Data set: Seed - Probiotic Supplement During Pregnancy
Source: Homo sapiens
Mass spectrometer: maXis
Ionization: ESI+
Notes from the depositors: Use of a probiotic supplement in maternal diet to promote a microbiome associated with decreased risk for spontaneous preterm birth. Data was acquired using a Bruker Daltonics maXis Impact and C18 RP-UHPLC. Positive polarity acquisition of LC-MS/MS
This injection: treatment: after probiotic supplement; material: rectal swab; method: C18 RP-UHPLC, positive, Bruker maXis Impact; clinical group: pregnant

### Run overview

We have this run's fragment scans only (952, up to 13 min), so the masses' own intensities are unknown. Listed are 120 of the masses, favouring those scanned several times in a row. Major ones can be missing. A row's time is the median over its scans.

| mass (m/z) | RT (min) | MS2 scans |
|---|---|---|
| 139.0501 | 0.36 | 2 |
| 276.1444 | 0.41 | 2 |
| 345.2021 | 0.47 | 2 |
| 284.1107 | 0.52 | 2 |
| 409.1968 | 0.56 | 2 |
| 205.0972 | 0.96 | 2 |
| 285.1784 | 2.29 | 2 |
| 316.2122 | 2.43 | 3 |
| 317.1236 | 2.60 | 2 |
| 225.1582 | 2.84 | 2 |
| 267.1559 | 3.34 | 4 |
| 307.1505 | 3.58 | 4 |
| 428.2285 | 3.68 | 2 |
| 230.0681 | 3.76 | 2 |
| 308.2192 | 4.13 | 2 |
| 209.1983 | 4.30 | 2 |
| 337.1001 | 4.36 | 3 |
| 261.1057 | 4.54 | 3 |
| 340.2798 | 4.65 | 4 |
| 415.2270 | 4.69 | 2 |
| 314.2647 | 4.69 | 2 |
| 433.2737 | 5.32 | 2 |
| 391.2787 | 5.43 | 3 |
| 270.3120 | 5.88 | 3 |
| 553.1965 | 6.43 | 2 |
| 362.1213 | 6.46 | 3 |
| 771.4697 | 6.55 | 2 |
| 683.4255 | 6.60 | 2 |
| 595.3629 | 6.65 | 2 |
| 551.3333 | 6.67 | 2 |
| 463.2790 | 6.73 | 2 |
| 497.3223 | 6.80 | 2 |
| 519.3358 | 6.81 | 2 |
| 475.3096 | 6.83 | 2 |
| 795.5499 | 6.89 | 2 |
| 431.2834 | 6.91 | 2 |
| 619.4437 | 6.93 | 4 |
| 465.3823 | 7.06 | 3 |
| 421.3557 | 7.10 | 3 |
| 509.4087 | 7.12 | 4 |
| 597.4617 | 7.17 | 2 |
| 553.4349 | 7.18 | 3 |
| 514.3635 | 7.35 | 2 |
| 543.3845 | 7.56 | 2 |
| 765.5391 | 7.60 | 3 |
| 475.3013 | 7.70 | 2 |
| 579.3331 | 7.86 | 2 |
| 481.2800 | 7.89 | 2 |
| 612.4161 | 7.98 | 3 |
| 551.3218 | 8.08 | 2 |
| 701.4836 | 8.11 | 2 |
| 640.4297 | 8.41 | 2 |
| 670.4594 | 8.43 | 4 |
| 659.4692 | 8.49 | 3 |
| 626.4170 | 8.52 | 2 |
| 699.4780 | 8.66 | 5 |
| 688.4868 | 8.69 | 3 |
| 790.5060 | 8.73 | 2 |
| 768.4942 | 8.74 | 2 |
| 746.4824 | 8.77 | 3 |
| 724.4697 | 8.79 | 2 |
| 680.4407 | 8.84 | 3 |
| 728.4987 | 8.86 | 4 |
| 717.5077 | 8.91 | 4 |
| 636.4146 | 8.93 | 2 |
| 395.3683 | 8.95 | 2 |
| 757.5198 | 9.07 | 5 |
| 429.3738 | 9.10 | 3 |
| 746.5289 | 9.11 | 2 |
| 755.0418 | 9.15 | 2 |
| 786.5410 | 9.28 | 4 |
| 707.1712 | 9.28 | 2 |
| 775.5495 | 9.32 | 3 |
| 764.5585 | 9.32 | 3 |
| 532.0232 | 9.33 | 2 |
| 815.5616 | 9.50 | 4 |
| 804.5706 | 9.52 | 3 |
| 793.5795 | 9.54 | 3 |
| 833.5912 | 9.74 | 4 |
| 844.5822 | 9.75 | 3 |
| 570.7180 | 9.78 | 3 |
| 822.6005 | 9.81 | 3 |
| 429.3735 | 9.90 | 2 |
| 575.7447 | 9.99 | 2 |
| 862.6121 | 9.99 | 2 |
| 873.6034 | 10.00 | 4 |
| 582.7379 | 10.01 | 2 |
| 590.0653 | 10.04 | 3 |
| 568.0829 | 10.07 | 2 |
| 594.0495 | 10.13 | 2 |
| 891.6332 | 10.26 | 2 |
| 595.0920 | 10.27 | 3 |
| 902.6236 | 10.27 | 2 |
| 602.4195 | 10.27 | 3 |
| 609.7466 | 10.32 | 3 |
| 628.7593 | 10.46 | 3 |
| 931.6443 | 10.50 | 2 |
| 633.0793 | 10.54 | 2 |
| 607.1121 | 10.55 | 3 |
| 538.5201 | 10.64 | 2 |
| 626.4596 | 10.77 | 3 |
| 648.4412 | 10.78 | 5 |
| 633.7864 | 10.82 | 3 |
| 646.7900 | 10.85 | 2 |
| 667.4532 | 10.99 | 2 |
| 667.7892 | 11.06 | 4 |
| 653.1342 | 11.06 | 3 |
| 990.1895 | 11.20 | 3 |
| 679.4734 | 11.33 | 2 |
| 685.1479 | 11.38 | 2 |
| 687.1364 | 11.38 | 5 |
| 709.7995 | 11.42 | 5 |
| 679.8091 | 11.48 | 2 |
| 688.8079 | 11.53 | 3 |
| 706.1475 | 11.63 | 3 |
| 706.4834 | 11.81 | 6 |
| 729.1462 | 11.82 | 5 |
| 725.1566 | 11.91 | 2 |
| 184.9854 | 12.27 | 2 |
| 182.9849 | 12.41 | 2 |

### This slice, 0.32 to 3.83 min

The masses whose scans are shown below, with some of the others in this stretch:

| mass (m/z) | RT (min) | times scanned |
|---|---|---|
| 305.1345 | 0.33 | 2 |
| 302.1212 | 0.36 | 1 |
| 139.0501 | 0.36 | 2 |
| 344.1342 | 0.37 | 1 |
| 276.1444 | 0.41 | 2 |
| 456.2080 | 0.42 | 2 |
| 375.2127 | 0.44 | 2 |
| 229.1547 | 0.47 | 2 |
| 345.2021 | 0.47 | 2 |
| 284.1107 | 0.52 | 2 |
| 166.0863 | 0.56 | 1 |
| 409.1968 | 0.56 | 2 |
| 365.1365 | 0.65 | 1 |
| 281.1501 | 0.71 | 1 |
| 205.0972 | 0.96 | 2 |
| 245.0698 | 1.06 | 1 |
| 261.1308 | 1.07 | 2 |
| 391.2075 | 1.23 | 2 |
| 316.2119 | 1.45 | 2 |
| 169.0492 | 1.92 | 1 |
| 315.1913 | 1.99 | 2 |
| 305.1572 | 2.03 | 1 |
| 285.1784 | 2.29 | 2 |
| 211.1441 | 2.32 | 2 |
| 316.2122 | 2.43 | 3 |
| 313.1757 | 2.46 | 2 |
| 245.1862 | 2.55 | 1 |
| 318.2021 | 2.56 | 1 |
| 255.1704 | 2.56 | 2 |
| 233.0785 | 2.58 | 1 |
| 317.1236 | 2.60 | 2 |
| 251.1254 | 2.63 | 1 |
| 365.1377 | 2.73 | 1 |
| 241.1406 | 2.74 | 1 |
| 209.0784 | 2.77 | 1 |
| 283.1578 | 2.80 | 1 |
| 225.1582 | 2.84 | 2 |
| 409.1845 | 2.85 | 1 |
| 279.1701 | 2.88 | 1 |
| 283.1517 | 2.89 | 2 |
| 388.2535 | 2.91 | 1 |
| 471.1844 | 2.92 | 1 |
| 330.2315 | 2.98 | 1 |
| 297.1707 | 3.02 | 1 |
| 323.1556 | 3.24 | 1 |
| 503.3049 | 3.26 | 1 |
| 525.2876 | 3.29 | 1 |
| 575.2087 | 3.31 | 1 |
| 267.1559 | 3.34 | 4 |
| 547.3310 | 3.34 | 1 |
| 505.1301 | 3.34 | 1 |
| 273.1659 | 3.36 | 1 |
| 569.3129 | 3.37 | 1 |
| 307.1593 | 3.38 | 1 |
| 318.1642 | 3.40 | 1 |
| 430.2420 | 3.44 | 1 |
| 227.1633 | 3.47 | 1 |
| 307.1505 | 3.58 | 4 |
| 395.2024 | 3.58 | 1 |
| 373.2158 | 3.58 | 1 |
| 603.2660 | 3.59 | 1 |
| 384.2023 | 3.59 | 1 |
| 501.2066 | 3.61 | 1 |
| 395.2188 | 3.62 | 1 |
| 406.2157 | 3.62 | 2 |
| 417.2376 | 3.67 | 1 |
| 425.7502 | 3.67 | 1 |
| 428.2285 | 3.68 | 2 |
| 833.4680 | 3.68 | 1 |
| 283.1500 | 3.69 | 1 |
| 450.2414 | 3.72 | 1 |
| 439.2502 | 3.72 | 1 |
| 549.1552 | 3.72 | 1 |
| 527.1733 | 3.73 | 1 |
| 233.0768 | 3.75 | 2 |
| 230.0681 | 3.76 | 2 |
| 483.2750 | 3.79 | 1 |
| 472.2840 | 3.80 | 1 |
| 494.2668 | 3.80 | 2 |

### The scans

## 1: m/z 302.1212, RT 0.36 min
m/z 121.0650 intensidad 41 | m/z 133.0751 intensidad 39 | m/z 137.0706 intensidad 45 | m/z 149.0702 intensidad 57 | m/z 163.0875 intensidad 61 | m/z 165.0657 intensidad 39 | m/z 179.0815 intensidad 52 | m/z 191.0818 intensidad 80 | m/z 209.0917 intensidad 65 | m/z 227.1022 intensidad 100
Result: Tentative composition C11H21NNaO7+. Another ion of the same compound would help confirm this. Some main peaks are unassigned, so the spectrum may be mixed.

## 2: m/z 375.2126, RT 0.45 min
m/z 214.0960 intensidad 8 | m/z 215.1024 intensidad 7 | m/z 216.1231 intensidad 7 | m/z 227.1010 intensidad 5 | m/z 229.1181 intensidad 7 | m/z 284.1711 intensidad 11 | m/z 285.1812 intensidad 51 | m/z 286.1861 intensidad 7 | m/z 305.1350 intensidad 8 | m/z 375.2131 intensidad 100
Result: Ranked ion formulas (unconfirmed): C17H31N2O7+, score 0.45. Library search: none.

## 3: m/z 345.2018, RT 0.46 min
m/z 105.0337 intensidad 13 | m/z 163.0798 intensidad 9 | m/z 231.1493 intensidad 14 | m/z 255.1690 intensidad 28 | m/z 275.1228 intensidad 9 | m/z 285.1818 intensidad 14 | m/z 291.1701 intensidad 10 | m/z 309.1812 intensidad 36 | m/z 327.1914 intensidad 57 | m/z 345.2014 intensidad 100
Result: Tentative composition C16H29N2O6+. (p = 0.70).
Assigned peaks: 345.2014: C16H29N2O6+ precursor | 327.1914: C16H27N2O5+ loss of H2O | 309.1812: C16H25N2O4+ loss of 2 H2O | 291.1701: C16H23N2O3+ loss of 3 H2O | 285.1818: C14H25N2O4+ loss of C2H4O2 | 275.1228: C11H19N2O6+ loss of C5H10 | 255.1690: C13H23N2O3+ loss of C3H6O3 | 231.1493: C14H19N2O+ | 105.0337: C7H5O+

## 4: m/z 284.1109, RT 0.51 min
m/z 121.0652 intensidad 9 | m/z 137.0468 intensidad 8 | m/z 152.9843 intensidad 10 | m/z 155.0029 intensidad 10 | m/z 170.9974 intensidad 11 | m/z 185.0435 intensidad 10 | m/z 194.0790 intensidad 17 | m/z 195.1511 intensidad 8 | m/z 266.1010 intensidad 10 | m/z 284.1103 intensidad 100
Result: Mass differences fit H2O to 266.1010. Formula: undetermined. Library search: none.

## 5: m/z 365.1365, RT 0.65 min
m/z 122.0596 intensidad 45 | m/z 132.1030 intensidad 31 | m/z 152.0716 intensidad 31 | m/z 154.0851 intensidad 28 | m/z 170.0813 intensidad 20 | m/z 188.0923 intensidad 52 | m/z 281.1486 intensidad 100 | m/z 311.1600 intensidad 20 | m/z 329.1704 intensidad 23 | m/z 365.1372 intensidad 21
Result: Ranked ion formulas (unconfirmed): C17H21N2O7+, score 0.16. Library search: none.

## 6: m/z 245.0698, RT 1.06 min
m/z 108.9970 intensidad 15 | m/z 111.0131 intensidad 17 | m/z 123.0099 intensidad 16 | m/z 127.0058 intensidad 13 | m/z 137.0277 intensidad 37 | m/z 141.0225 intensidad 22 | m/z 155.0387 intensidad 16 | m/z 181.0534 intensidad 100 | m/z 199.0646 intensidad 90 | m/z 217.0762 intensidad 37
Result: Mass differences fit CO to 217.0762, CH2O2 to 199.0646, CH2O2 + H2O to 181.0534. Ranked ion formulas (unconfirmed): C8H13N4O3S+, score 0.49; C13H10FN2O2+, score 0.48. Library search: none.

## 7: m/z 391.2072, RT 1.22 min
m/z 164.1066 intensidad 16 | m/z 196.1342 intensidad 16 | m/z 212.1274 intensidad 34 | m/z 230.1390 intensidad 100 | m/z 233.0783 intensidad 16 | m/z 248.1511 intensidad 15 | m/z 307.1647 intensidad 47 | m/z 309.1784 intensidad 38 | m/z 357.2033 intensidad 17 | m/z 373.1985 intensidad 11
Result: C17H31N2O8+; most likely C17H30N2O8 as [M+H]+. No structure assigned. (p = 0.90). Likely class: Carboxylic acids and derivatives.
Assigned peaks: 373.1985: C17H29N2O7+ loss of H2O | 307.1647: C16H23N2O4+ | 248.1511: C11H22NO5+ | 233.0783: C8H13N2O6+ | 230.1390: C11H20NO4+ | 212.1274: C11H18NO3+ | 196.1342: C11H18NO2+ | 164.1066: C10H14NO+
Candidates for C17H30N2O8 [M+H]+, with the chance of each: CC(C)CC(NCC(=O)C(O)C(O)C(O)CO)C(=O)N1CCCC1C(=O)O (in silico): 0.17 | CCC(C)C(NCC(=O)C(O)C(O)C(O)CO)C(=O)N1CCCC1C(=O)O (in silico): 0.03 | other: 0.80

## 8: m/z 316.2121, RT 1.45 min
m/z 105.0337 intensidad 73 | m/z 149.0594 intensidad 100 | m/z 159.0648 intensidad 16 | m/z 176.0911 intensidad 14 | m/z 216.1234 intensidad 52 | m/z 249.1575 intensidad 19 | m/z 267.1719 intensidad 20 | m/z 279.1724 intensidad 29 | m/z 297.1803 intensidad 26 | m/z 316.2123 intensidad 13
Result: Tentatively COC(=O)CCC(=O)OCCN1C(C)(C)CC(O)CC1(C)C or a related isomer (C16H29NO5, [M+H]+). (p = 0.52).
Assigned peaks: 316.2123: C16H30NO5+ precursor | 216.1234: C10H18NO4+ | 176.0911: C7H14NO4+ | 159.0648: C7H11O4+ | 149.0594: C9H9O2+ | 105.0337: C7H5O+
Candidates for C16H29NO5 [M+H]+, with the chance of each: COC(=O)CCC(=O)OCCN1C(C)(C)CC(O)CC1(C)C: 0.41 | C=C(CC(=O)OC)OOCCN1C(C)(C)CC(O)CC1(C)C: 0.07 | COC(=O)CCC(=O)OCCN1C(C)(C)CCC(O)C1(C)C: 0.05 | other: 0.47

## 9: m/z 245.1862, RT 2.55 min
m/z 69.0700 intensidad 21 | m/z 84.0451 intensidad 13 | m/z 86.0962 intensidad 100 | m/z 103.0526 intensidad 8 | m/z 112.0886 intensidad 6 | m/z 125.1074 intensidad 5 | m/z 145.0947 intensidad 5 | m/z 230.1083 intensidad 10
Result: Ranked ion formulas (unconfirmed): C12H25N2O3+, score 0.62. Top candidate: [M+H]+ of C12H24N2O3. Assuming C12H25N2O3+: assigned ions: 125.1074 C7H13N2+, 103.0526 C8H7+, 86.0962 C5H12N+, 84.0451 C4H6NO+, 69.0700 C5H9+. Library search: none.

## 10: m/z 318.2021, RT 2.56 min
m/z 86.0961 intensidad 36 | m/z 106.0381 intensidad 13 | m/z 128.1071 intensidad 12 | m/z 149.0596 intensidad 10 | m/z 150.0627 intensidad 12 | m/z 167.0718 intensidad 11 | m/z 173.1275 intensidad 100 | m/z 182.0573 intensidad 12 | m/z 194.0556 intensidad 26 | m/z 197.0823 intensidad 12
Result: By mass alone: 86.0961 C5H12N+. Often a marker: 86.0961 (leucine or isoleucine immonium); isomers are possible. Ranked ion formulas (unconfirmed): C14H28N3O5+, score 0.12. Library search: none.

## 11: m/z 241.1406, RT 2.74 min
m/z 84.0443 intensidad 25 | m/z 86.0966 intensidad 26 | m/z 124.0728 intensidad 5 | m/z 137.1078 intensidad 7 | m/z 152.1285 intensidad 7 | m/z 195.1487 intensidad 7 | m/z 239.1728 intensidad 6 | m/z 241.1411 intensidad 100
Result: By mass alone: 86.0966 C5H12N+. Often a marker: 86.0966 (leucine or isoleucine immonium); isomers are possible. Formula: undetermined. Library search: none.

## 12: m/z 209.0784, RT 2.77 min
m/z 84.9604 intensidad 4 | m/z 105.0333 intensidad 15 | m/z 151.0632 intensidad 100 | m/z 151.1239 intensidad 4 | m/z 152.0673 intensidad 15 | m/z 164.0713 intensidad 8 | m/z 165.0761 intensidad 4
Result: Tentative composition C11H13O4+. Some main peaks are unassigned, so the spectrum may be mixed.

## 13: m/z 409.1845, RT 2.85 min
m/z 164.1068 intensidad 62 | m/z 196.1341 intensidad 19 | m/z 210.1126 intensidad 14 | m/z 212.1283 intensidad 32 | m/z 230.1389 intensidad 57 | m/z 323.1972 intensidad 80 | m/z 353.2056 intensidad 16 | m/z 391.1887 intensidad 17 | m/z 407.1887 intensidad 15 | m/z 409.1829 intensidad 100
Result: Formula: undetermined. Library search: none.

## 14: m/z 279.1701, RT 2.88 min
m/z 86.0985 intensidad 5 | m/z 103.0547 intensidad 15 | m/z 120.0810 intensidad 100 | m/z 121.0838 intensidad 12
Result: Tentatively 2-[[(2S)-2-amino-3-phenylpropanoyl]amino]hexanoic acid, CCCCC(NC(=O)C(N)Cc1ccccc1)C(=O)O or a related isomer (C15H22N2O3, [M+H]+). (p = 0.52). Likely class: Carboxylic acids and derivatives. This scan alone may not settle the call.
Assigned peaks: 120.0810: C8H10N+ | 103.0547: C8H7+

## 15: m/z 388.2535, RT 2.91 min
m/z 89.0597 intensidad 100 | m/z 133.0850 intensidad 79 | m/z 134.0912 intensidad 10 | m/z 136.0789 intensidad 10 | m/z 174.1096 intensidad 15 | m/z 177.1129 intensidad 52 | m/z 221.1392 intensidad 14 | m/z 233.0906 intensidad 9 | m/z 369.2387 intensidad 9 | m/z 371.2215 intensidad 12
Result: Likely Octaethylene glycol, OCCOCCOCCOCCOCCOCCOCCOCCO (C16H34O9, [M+NH4]+). This scan alone may not settle the call. (p = 0.76).
Assigned peaks: 177.1129: C8H17O4+ (*CCOCCOCCOCCO) | 133.0850: C6H13O3+ (*CCOCCOCCO) | 89.0597: C4H9O2+ (*CCOCCO)
Candidates for C16H34O9 [M+NH4]+, with the chance of each: Octaethylene glycol, OCCOCCOCCOCCOCCOCCOCCOCCO: 0.76 | other: 0.24

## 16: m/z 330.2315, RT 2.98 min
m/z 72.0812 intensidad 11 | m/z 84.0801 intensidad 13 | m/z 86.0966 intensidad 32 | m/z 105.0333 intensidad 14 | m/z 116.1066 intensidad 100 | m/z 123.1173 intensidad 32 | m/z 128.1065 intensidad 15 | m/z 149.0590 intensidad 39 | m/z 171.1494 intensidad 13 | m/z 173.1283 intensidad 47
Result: C17H32NO5+; most likely C17H31NO5 as [M+H]+. No structure assigned. This scan alone may not settle the call. (p = 0.78).
Assigned peaks: 149.0590: C9H9O2+ | 128.1065: C7H14NO+ | 123.1173: C9H15+ | 116.1066: C6H14NO+ | 105.0333: C7H5O+ | 86.0966: C5H12N+ | 84.0801: C5H10N+ | 72.0812: C4H10N+
Candidates for C17H31NO5 [M+H]+, with the chance of each: COCCN1C(C)(C)CC(OC(=O)CCCC(=O)O)CC1(C)C (in silico): 0.06 | COCCN1C(C)(C)CC(OC(=O)CCC(=O)OC)CC1(C)C (in silico): 0.05 | other: 0.89

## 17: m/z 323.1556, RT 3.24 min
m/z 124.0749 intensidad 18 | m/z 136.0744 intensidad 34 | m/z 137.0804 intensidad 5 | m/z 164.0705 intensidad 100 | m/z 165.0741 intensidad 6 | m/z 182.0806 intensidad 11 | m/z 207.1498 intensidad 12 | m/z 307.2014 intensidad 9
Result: Ranked ion formulas (unconfirmed): C15H23N4O2S+, score 0.17. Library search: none.

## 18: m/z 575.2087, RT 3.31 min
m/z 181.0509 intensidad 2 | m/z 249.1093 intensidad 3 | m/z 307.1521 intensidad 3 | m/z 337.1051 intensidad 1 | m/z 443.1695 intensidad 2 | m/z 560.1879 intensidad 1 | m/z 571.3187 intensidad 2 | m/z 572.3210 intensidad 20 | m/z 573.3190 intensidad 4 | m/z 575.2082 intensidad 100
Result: Tentative composition C27H36NaO12+. This scan alone may not settle the call.

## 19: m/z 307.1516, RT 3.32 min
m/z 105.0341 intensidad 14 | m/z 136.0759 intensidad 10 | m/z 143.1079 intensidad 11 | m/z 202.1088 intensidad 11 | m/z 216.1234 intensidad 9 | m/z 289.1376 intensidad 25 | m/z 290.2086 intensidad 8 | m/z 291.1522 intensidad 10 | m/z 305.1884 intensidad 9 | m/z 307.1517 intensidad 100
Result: Ranked ion formulas (unconfirmed): C12H23N2O7+, score 0.45. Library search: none.

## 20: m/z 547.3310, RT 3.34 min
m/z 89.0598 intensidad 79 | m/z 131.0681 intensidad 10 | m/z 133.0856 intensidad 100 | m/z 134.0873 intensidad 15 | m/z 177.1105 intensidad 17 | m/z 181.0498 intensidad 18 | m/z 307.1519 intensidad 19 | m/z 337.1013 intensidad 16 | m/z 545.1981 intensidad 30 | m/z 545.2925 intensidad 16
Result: Likely dodecaethylene glycol, OCCOCCOCCOCCOCCOCCOCCOCCOCCOCCOCCOCCO (C24H50O13, [M+H]+). (p = 0.83). Likely class: Organooxygen compounds.
Assigned peaks: 337.1013: C9H21O13+ | 181.0498: C9H9O4+ | 177.1105: C8H17O4+ (*CCOCCOCCOCCO) | 133.0856: C6H13O3+ (*CCOCCOCCO) | 89.0598: C4H9O2+ (*CCOCCO)
Candidates for C24H50O13 [M+H]+, with the chance of each: dodecaethylene glycol, OCCOCCOCCOCCOCCOCCOCCOCCOCCOCCOCCOCCO: 0.83 | other: 0.17

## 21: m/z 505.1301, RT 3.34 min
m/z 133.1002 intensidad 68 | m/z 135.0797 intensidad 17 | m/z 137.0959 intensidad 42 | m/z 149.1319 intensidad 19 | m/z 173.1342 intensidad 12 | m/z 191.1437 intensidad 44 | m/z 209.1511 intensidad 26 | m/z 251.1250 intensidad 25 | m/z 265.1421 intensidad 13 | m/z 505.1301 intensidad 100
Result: C22H26NaO12+; most likely C22H26O12 as [M+Na]+. No structure assigned. (p = 0.91). Likely class: Tannins. This scan alone may not settle the call.
Assigned peaks: 505.1301: C22H26NaO12+ precursor | 191.1437: C13H19O+ | 173.1342: C13H17+ | 137.0959: C9H13O+
Candidates for C22H26O12 [M+Na]+, with the chance of each: COc1cc(OC2OC(COC(=O)c3cc(OC)c(O)c(OC)c3)C(O)C(O)C2O)ccc1O: 0.22 | 4-Hydroxy-2-methoxyphenol 1-O-(6-O-syringoyl)glucoside, COc1cc(O)ccc1OC1OC(COC(=O)c2cc(OC)c(O)c(OC)c2)C(O)C(O)C1O: 0.20 | other: 0.58

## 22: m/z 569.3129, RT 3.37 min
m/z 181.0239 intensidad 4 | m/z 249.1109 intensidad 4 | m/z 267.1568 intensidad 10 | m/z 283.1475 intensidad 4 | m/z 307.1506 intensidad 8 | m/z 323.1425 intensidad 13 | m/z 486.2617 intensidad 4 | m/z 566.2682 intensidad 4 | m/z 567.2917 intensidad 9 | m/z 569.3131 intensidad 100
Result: Appears at about the same time as scan 20, and the two masses fit one molecule, C24H50O13, as [M+H]+ there and [M+Na]+ here. So this ion is probably C24H50NaO13+.

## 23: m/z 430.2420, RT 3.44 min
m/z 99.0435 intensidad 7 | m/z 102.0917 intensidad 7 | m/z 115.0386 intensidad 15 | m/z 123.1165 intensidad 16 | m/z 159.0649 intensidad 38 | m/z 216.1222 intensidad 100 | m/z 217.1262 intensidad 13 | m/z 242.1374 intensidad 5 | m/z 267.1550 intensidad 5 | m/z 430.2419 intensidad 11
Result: Likely COC(=O)CCC(=O)OCCN1C(C)(C)CC(OC(=O)CCC(=O)OC)CC1(C)C (C21H35NO8, [M+H]+). (p = 0.78). Likely class: Carboxylic acids and derivatives.
Assigned peaks: 430.2419: C21H36NO8+ precursor | 242.1374: C12H20NO4+ | 216.1222: C10H18NO4+ | 159.0649: C7H11O4+ (*CCOC(=O)CCC(=O)OC) | 123.1165: C9H15+ | 115.0386: C5H7O3+ (*C(=O)CCC(=O)OC) | 102.0917: C5H12NO+ | 99.0435: C5H7O2+
Candidates for C21H35NO8 [M+H]+, with the chance of each: COC(=O)CCC(=O)OCCN1C(C)(C)CC(OC(=O)CCC(=O)OC)CC1(C)C: 0.78 | other: 0.22

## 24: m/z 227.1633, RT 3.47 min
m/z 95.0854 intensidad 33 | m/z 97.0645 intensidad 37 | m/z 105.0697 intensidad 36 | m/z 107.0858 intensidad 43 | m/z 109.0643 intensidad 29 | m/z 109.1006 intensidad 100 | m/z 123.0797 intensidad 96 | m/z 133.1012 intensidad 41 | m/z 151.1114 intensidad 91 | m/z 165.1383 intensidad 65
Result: C13H23O3+; most likely C13H22O3 as [M+H]+. No structure assigned. (p = 0.85).
Assigned peaks: 151.1114: C10H15O+ loss of C3H8O2 | 133.1012: C10H13+ | 123.0797: C8H11O+ | 109.1006: C8H13+ | 109.0643: C7H9O+ | 107.0858: C8H11+ | 105.0697: C8H9+ | 97.0645: C6H9O+ | 95.0854: C7H11+

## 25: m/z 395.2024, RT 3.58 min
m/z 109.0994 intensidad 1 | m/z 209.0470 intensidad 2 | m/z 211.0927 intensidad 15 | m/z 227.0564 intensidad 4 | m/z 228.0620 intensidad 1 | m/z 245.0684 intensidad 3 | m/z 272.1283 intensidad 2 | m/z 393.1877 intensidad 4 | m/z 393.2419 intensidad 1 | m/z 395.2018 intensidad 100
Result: C19H32NaO7+; most likely C19H32O7 as [M+Na]+. No structure assigned. (p = 0.87). Likely class: Fatty Acyls. Another ion of the same compound would help confirm this.
Assigned peaks: 395.2018: C19H32NaO7+ precursor | 245.0684: C10H13O7+ | 227.0564: C10H11O6+ | 211.0927: C9H16NaO4+ | 209.0470: C10H9O5+

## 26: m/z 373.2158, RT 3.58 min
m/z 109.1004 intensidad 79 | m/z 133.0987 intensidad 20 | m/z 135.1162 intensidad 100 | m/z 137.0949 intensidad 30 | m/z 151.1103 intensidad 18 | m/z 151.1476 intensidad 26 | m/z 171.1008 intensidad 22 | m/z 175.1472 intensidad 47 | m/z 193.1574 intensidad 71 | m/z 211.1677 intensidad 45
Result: Ranked ion formulas (unconfirmed): C18H33N2O4S+, score 0.20. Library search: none.

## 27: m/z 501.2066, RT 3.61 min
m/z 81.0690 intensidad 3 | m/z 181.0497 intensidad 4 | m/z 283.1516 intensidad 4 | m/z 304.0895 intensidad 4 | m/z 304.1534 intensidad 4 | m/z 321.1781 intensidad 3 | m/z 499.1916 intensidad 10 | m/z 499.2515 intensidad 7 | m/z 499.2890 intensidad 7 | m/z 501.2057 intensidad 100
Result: Tentative composition C25H34NaO9+. Another ion of the same compound would help confirm this.

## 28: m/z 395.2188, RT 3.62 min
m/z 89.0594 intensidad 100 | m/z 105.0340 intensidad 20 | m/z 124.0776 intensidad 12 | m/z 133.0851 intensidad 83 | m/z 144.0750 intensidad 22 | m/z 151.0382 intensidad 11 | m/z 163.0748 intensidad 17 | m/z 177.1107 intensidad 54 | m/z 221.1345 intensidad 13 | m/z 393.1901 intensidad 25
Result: By mass alone: 144.0750 C5H10N3O2+, 124.0776 C7H10NO+, 89.0594 C4H9O2+. Often a marker: 89.0594 (polyethylene glycol unit); isomers are possible. Formula: undetermined. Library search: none.

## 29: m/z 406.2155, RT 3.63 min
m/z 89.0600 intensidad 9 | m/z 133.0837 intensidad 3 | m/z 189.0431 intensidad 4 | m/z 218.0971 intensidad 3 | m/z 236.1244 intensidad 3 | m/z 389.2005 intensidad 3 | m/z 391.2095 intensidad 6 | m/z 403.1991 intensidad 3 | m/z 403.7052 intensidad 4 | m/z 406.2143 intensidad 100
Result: By mass alone: 89.0600 C4H9O2+. Often a marker: 89.0600 (polyethylene glycol unit); isomers are possible. Formula: undetermined. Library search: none.

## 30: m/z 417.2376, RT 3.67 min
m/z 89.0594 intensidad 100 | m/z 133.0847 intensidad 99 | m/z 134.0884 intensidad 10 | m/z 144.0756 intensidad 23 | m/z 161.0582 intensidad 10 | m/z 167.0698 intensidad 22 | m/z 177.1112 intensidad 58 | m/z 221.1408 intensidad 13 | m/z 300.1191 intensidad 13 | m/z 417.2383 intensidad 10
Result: Probably not a sample metabolite as such: magnesium adduct ion, MgC13H37N4O9+. (p = 0.59)

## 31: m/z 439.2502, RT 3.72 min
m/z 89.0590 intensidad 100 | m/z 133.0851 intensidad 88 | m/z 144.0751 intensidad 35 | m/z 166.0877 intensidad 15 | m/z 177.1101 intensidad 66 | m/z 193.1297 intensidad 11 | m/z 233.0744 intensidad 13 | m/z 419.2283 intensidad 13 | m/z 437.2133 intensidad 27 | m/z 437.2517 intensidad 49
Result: By mass alone: 144.0751 C5H10N3O2+, 89.0590 C4H9O2+. Often a marker: 89.0590 (polyethylene glycol unit); isomers are possible. Formula: undetermined. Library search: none.

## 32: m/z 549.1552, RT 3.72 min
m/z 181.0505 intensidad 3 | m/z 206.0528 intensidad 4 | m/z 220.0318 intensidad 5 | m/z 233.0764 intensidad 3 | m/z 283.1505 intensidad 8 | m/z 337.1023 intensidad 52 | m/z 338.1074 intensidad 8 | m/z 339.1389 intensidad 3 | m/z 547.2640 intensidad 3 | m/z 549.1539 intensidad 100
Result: C24H30NaO13+; most likely C24H30O13 as [M+Na]+. No structure assigned. Another ion of the same compound would help confirm this. (p = 0.74).
Assigned peaks: 549.1539: C24H30NaO13+ precursor | 337.1023: C18H18NaO5+ | 233.0764: C11H14NaO4+ | 181.0505: C9H9O4+

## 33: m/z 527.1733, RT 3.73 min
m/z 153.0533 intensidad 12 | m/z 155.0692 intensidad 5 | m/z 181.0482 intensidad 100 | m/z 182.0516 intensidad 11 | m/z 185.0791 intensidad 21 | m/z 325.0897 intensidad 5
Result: Elutes with scan 32, and the two masses fit one molecule, C24H30O13, as [M+Na]+ there and [M+H]+ here. Tentatively COc1cc(C(=O)OCC2OC(Oc3cc(OC)c(OC)c(OC)c3)C(O)C(O)C2O)cc(OC)c1O or a related isomer (C24H30O13, [M+H]+). (p = 0.53). Likely class: Tannins.
Assigned peaks: 325.0897: C15H17O8+ | 185.0791: C9H13O4+ | 181.0482: C9H9O4+ | 155.0692: C8H11O3+ | 153.0533: C8H9O3+
Candidates for C24H30O13 [M+H]+, with the chance of each: COc1cc(C(=O)OCC2OC(Oc3cc(OC)c(OC)c(OC)c3)C(O)C(O)C2O)cc(OC)c1O: 0.12 | COc1cc(OC)c(OC2OC(COC(=O)c3cc(OC)c(O)c(OC)c3)C(O)C(O)C2O)c(OC)c1 (in silico): 0.04 | other: 0.84

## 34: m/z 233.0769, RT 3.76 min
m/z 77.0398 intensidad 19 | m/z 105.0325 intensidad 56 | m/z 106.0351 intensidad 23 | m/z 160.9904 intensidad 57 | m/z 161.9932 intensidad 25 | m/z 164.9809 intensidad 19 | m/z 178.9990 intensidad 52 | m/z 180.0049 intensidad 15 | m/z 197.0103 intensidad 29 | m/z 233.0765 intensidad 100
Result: Composition C11H14NaO4+; not identified further. Some main peaks are unassigned, so the spectrum may be mixed.

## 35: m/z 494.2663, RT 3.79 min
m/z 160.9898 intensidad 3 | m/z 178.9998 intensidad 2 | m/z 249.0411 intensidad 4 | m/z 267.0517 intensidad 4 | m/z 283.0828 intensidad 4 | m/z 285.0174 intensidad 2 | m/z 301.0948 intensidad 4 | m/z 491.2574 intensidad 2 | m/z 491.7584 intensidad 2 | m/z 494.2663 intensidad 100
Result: Formula: undetermined. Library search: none.

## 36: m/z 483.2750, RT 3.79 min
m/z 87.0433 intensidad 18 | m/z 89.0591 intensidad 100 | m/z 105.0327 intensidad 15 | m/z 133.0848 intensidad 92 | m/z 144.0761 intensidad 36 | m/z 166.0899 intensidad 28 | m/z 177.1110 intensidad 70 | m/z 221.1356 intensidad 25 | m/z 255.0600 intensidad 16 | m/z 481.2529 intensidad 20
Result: By mass alone: 89.0591 C4H9O2+, 87.0433 C4H7O2+. Often a marker: 89.0591 (polyethylene glycol unit); isomers are possible. Formula: undetermined. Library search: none.

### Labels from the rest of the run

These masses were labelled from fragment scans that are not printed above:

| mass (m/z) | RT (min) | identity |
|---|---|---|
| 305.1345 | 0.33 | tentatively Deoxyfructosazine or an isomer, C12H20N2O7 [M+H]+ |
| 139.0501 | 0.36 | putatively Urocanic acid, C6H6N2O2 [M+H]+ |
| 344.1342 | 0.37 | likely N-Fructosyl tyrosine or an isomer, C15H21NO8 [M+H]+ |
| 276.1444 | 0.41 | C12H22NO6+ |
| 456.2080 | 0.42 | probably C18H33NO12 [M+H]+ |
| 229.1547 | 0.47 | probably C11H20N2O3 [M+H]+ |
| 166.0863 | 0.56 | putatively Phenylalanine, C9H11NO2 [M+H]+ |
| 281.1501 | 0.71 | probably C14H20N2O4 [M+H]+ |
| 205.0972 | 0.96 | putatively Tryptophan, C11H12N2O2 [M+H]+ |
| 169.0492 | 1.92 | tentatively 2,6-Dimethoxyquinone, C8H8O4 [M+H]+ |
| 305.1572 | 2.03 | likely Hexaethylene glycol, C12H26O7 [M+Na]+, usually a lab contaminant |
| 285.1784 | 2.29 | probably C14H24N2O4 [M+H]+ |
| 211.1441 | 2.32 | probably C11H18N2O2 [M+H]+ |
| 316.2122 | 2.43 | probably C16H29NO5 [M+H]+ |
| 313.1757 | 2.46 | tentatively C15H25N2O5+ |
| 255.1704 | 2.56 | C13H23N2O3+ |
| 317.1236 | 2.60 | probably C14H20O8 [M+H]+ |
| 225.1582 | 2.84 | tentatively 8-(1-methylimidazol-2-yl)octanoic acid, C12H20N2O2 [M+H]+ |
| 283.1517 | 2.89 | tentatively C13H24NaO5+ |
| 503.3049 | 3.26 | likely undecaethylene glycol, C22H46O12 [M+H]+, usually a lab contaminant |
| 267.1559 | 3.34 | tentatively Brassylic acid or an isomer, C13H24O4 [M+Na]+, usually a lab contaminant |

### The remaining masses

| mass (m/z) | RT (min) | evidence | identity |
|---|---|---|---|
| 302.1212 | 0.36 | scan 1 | tentatively C11H21NNaO7+ (the spectrum may be mixed) |
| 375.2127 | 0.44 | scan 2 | unassigned |
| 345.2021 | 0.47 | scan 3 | tentatively C16H29N2O6+ |
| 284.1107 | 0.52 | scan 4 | unassigned |
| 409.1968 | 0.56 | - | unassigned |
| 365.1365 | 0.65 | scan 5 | unassigned |
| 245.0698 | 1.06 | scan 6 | unassigned |
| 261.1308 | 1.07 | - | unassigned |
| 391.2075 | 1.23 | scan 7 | probably C17H30N2O8 [M+H]+ |
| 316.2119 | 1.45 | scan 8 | tentatively COC(=O)CCC(=O)OCCN1C(C)(C)CC(O)CC1(C)C or an isomer, C16H29NO5 [M+H]+, usually a lab contaminant |
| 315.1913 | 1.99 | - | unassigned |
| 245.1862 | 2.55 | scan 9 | unassigned |
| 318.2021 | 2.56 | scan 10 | unassigned |
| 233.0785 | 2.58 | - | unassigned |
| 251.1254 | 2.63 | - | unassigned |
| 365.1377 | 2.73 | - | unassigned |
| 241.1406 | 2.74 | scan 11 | unassigned |
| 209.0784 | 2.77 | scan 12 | tentatively C11H13O4+ (the spectrum may be mixed) |
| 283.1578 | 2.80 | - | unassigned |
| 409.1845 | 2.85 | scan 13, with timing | probably [M+K]+ of the molecule that gives 388.2535 (likely Octaethylene glycol), usually a lab contaminant |
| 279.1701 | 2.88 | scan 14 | tentatively 2-[[(2S)-2-amino-3-phenylpropanoyl]amino]hexanoic acid or an isomer, C15H22N2O3 [M+H]+ |
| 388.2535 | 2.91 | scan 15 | likely Octaethylene glycol, C16H34O9 [M+NH4]+, usually a lab contaminant |
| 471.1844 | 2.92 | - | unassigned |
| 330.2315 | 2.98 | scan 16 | probably C17H31NO5 [M+H]+ |
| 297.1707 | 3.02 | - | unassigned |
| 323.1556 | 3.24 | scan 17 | unassigned |
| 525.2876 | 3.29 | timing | probably [M+Na]+ of the molecule that gives 503.3049 (likely undecaethylene glycol), usually a lab contaminant |
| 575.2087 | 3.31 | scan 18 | tentatively C27H36NaO12+ |
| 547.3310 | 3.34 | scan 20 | likely dodecaethylene glycol, C24H50O13 [M+H]+, usually a lab contaminant |
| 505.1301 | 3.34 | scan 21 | probably C22H26O12 [M+Na]+ |
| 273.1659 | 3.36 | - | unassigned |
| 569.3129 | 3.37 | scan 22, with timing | probably [M+Na]+ of the molecule that gives 547.3310 (likely dodecaethylene glycol), usually a lab contaminant |
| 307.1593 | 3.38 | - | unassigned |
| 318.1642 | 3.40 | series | likely a PEG-type polymer or detergent, one of a series with steps of C2H4O |
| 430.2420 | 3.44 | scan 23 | likely COC(=O)CCC(=O)OCCN1C(C)(C)CC(OC(=O)CCC(=O)OC)CC1(C)C, C21H35NO8 [M+H]+, usually a lab contaminant |
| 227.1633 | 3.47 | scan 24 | probably C13H22O3 [M+H]+ |
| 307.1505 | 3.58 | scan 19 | unassigned |
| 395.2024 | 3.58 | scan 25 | probably C19H32O7 [M+Na]+ |
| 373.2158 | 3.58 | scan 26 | unassigned |
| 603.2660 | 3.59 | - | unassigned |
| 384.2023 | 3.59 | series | likely a PEG-type polymer or detergent, one of a series with steps of C2H4O |
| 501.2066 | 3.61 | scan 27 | tentatively C25H34NaO9+ |
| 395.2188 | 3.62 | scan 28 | unassigned |
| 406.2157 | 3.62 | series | likely a PEG-type polymer or detergent, one of a series with steps of C2H4O |
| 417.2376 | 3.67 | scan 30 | probably a magnesium adduct ion |
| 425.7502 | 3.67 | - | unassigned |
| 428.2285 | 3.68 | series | likely a PEG-type polymer or detergent, one of a series with steps of C2H4O |
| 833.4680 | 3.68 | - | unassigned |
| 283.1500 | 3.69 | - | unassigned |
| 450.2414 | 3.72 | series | likely a PEG-type polymer or detergent, one of a series with steps of C2H4O |
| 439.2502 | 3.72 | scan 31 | unassigned |
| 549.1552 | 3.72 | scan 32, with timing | probably [M+Na]+ of the molecule that gives 527.1733 (C24H30O13) |
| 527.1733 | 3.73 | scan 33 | tentatively COc1cc(C(=O)OCC2OC(Oc3cc(OC)c(OC)c(OC)c3)C(O)C(O)C2O)cc(OC)c1O or an isomer, C24H30O13 [M+H]+ |
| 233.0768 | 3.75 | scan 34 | probably C11H14NaO4+ (the spectrum may be mixed) |
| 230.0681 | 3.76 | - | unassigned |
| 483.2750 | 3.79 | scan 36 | unassigned |
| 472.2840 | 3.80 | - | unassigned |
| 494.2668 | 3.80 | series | likely a PEG-type polymer or detergent, one of a series with steps of C2H4O |

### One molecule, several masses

- At 2.91 min, 2 masses probably come from one molecule, likely Octaethylene glycol (C16H34O9), usually a lab contaminant: 388.2535 [M+NH4]+ and 409.1845 [M+K]+.
- At 3.26 min, 2 masses probably come from one molecule, likely undecaethylene glycol (C22H46O12), usually a lab contaminant: 503.3049 [M+H]+ and 525.2876 [M+Na]+.
- At 3.34 min, 2 masses probably come from one molecule, likely dodecaethylene glycol (C24H50O13), usually a lab contaminant: 547.3310 [M+H]+ and 569.3129 [M+Na]+.
- At 3.73 min, 2 masses probably come from one molecule, tentatively COc1cc(C(=O)OCC2OC(Oc3cc(OC)c(OC)c(OC)c3)C(O)C(O)C2O)cc(OC)c1O or an isomer (C24H30O13): 527.1733 [M+H]+ and 549.1552 [M+Na]+.